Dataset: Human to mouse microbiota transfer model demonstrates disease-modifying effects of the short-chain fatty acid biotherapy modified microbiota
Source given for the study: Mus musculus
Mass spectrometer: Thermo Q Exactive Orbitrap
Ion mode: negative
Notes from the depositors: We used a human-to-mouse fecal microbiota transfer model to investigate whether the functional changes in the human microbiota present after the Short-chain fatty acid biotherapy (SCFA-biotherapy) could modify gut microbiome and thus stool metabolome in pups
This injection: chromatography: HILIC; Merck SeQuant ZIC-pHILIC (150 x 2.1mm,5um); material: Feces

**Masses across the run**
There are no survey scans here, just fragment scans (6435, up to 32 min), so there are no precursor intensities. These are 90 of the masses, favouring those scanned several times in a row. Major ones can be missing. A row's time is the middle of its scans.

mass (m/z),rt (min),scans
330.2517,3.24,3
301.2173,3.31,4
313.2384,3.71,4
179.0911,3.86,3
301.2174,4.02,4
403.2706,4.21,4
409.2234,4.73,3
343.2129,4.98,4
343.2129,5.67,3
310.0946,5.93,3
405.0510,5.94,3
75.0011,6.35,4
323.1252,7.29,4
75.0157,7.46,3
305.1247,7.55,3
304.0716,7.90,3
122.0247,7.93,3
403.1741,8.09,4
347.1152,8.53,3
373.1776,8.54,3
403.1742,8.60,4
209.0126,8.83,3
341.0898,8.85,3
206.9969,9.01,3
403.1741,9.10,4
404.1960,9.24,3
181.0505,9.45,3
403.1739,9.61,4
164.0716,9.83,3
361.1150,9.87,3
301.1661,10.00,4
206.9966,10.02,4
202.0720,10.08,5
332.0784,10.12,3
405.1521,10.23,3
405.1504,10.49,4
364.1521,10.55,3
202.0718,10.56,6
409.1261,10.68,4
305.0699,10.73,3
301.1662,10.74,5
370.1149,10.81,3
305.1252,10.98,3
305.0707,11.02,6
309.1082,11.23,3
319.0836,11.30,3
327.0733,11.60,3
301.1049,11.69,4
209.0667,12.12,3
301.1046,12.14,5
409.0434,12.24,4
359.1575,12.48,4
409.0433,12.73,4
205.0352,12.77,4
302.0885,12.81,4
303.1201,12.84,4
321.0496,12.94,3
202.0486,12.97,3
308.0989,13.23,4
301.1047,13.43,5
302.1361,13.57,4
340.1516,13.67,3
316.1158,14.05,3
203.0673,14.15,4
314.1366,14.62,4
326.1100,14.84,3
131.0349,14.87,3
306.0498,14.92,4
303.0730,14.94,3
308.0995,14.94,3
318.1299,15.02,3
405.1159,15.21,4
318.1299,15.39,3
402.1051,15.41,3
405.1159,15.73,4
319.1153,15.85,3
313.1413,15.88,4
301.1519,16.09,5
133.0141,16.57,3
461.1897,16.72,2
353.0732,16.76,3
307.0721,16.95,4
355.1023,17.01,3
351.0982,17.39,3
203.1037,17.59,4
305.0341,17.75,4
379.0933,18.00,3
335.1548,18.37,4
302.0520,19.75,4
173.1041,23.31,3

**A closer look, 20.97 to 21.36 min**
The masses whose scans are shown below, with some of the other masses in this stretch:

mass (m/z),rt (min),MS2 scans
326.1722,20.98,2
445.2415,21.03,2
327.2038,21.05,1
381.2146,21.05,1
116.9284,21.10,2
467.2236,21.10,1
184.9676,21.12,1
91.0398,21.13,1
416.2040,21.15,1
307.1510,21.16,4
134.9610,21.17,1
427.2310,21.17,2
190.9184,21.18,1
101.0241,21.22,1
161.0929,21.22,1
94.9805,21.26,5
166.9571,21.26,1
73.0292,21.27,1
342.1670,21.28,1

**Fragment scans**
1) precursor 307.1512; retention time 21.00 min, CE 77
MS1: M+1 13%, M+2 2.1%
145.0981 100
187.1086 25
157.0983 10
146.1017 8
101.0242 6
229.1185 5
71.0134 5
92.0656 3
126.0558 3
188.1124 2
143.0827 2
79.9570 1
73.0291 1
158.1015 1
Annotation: The ion is C12H23N2O7-. Confidence 1.00. Likely class: Carboxylic acids and derivatives.
Annotated peaks: m/z 71.0134 C3H3O2- | m/z 101.0242 C4H5O3- | m/z 145.0981 C6H13N2O2- | m/z 157.0983 C7H13N2O2- | m/z 187.1086 C8H15N2O3- | m/z 229.1185 C10H17N2O4- loss of C2H6O3

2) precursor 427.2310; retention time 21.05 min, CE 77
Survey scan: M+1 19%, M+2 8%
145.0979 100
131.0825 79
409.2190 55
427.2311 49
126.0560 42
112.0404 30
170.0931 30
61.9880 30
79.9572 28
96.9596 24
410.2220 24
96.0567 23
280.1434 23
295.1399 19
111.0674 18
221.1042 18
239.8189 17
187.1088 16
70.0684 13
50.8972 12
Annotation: Tentative composition C18H31N6O6-. Confidence 0.53.
Annotated peaks: m/z 96.0567 C4H6N3- | m/z 111.0674 C4H7N4- | m/z 112.0404 C5H6NO2- | m/z 126.0560 C6H8NO2- | m/z 131.0825 C5H11N2O2- | m/z 145.0979 C6H13N2O2- | m/z 170.0931 C7H12N3O2- | m/z 187.1088 C8H15N2O3- | m/z 221.1042 C10H13N4O2- | m/z 295.1399 C13H19N4O4- | m/z 409.2190 C18H29N6O5- loss of H2O | m/z 427.2311 C18H31N6O6- precursor

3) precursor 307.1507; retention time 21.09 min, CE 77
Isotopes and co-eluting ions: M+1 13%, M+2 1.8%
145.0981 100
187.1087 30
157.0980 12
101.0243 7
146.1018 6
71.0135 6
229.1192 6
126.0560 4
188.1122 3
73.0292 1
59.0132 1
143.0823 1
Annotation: The ion is C12H23N2O7-. Confidence 1.00. Likely class: Carboxylic acids and derivatives.
Annotated peaks: m/z 71.0135 C3H3O2- | m/z 101.0243 C4H5O3- | m/z 126.0560 C6H8NO2- | m/z 145.0981 C6H13N2O2- | m/z 157.0980 C7H13N2O2- | m/z 187.1087 C8H15N2O3- | m/z 229.1192 C10H17N2O4- loss of C2H6O3

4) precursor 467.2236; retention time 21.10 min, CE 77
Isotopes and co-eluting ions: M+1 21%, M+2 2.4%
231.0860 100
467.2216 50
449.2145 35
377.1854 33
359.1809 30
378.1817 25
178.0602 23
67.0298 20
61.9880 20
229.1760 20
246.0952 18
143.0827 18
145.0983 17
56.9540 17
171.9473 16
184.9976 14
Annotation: Small ions: 145.0983 C6H13N2O2-, 143.0827 C6H11N2O2-, 67.0298 C3H3N2-. No formula scored well. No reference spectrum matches.

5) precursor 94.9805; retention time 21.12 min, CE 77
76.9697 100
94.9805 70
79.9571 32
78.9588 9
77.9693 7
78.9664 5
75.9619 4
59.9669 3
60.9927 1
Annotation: Likely inorganic or metal-containing ion. Confidence 0.80.

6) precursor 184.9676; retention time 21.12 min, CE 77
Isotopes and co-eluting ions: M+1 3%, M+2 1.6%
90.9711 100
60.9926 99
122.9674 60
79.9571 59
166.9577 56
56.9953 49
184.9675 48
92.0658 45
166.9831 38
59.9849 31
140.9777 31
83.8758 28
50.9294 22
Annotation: Likely inorganic or metal-containing ion. Confidence 0.80.

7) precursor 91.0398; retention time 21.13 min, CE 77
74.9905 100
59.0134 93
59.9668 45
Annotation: Likely formula C3H8O3 ([M-H]-, ion C3H7O3-). The spectrum may be mixed.

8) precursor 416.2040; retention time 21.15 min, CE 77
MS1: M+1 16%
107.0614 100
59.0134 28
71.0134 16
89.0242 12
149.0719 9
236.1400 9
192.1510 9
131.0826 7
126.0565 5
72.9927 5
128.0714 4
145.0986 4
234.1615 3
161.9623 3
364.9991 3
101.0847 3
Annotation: Formula candidates: C18H30N3O8- 0.80. Top candidate: [M-H]- of C18H31N3O8. If C18H30N3O8-: fragments: 236.1400 C12H18N3O2-, 192.1510 C11H18N3-, 149.0719 C8H9N2O-, 131.0826 C5H11N2O2-, 128.0714 C6H10NO2-, 126.0565 C6H8NO2-, 107.0614 C6H7N2-, 89.0242 C3H5O3-, 72.9927 C2HO3-, 71.0134 C3H3O2-, 59.0134 C2H3O2-. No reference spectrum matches.

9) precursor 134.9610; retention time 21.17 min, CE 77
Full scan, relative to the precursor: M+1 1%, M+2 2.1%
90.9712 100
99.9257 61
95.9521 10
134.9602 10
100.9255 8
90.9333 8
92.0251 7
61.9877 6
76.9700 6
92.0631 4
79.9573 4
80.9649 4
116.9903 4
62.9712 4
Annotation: Likely inorganic or metal-containing ion. Confidence 0.80.

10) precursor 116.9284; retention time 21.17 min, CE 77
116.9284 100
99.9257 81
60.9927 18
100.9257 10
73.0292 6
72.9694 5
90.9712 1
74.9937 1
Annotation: Likely inorganic or metal-containing ion. A better scan would help confirm this. Confidence 0.78. The spectrum may be mixed.

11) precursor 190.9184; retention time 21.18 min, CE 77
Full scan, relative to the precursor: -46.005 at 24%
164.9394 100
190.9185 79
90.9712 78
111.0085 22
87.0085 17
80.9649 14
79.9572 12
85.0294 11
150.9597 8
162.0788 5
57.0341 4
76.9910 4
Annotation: Likely inorganic or metal-containing ion. Confidence 0.80.

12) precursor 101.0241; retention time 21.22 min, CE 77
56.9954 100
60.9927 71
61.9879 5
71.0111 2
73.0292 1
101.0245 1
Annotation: Tentative composition C4H5O3-. The call may need more than this one scan. Much of the strong signal is not assigned to this ion. The spectrum may be mixed.

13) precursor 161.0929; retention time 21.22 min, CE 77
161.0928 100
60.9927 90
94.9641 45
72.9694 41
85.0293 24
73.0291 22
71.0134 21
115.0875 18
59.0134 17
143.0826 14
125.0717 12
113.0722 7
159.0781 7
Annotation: The ion is C6H13N2O3-. Confidence 1.00. Likely class: Carboxylic acids and derivatives.
Annotated peaks: m/z 59.0134 C2H3O2- | m/z 60.9927 CHO3- | m/z 71.0134 C3H3O2- loss of C3H10N2O | m/z 73.0291 C3H5O2- loss of C3H8N2O | m/z 85.0293 C4H5O2- loss of C2H8N2O | m/z 113.0722 C5H9N2O- loss of CH4O2 | m/z 115.0875 C5H11N2O- loss of CH2O2 | m/z 125.0717 C6H9N2O- loss of 2 H2O | m/z 143.0826 C6H11N2O2- loss of H2O | m/z 161.0928 C6H13N2O3- precursor

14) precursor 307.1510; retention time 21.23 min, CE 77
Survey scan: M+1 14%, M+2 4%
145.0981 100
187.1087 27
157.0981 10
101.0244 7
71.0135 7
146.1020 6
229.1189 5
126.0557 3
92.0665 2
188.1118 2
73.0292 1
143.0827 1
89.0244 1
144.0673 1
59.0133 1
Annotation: The ion is C12H23N2O7-. Confidence 1.00. Likely class: Carboxylic acids and derivatives.
Annotated peaks: m/z 71.0135 C3H3O2- | m/z 101.0244 C4H5O3- | m/z 145.0981 C6H13N2O2- | m/z 157.0981 C7H13N2O2- | m/z 187.1087 C8H15N2O3- | m/z 229.1189 C10H17N2O4- loss of C2H6O3

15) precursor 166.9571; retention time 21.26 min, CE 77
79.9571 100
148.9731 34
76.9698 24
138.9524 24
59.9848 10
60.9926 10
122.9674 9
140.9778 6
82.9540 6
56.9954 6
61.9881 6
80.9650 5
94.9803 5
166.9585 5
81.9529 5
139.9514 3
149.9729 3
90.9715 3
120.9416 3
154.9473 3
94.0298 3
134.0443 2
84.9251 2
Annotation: Likely inorganic or metal-containing ion. Confidence 0.80.

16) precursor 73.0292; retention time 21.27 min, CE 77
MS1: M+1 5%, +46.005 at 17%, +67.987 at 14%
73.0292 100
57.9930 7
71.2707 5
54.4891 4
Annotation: The ion is C3H5O2-. May be an in-source fragment.

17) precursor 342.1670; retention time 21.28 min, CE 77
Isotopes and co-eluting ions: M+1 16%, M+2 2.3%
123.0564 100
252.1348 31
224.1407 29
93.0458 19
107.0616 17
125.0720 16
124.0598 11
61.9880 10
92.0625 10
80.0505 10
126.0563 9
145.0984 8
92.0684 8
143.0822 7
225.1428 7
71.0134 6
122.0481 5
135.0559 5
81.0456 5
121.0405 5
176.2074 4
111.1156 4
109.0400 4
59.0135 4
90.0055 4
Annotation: Tentative composition C15H24N3O6-. Confidence 0.58.
Annotated peaks: m/z 59.0135 C2H3O2- | m/z 71.0134 C3H3O2- | m/z 80.0505 C5H6N- | m/z 81.0456 C4H5N2- | m/z 93.0458 C5H5N2- | m/z 107.0616 C6H7N2- | m/z 109.0400 C5H5N2O- | m/z 121.0405 C6H5N2O- | m/z 123.0564 C6H7N2O- | m/z 125.0720 C6H9N2O- | m/z 126.0563 C6H8NO2- | m/z 135.0559 C7H7N2O- | m/z 143.0822 C6H11N2O2- | m/z 145.0984 C6H13N2O2- | m/z 224.1407 C11H18N3O2- | m/z 252.1348 C12H18N3O3- loss of C3H6O3

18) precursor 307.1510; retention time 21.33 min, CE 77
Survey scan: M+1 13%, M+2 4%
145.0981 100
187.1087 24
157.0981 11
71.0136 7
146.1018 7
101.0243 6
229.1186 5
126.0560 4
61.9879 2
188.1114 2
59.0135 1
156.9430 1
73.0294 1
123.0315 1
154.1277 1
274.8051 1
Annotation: The ion is C12H23N2O7-. Confidence 1.00. Likely class: Carboxylic acids and derivatives.
Annotated peaks: m/z 71.0136 C3H3O2- | m/z 101.0243 C4H5O3- | m/z 145.0981 C6H13N2O2- | m/z 157.0981 C7H13N2O2- | m/z 187.1087 C8H15N2O3- | m/z 229.1186 C10H17N2O4- loss of C2H6O3

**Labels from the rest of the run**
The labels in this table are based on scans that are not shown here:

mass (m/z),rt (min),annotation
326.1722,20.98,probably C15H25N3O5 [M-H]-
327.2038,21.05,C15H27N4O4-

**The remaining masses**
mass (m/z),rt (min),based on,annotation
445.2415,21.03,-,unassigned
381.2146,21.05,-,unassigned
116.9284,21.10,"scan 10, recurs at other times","probably an inorganic or metal-containing ion (perhaps background, or a peak's tail)"
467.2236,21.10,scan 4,unassigned
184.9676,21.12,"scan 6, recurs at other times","probably an inorganic or metal-containing ion (perhaps background, or a peak's tail)"
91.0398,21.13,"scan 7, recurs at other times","probably C3H8O3 [M-H]- (the spectrum may be mixed) (perhaps background, or a peak's tail)"
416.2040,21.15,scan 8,unassigned
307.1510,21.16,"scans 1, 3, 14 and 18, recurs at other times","C12H23N2O7- (perhaps background, or a peak's tail)"
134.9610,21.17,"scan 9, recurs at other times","probably an inorganic or metal-containing ion (perhaps background, or a peak's tail)"
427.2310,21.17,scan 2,tentatively C18H31N6O6-
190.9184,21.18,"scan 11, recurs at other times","probably an inorganic or metal-containing ion (perhaps background, or a peak's tail)"
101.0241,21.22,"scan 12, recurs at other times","tentatively C4H5O3- (the spectrum may be mixed) (perhaps background, or a peak's tail)"
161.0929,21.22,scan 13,C6H13N2O3-
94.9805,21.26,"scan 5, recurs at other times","probably an inorganic or metal-containing ion (perhaps background, or a peak's tail)"
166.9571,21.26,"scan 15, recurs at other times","probably an inorganic or metal-containing ion (perhaps background, or a peak's tail)"
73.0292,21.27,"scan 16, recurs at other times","probably C3H5O2- (perhaps background, or a peak's tail)"
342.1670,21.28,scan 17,tentatively C15H24N3O6-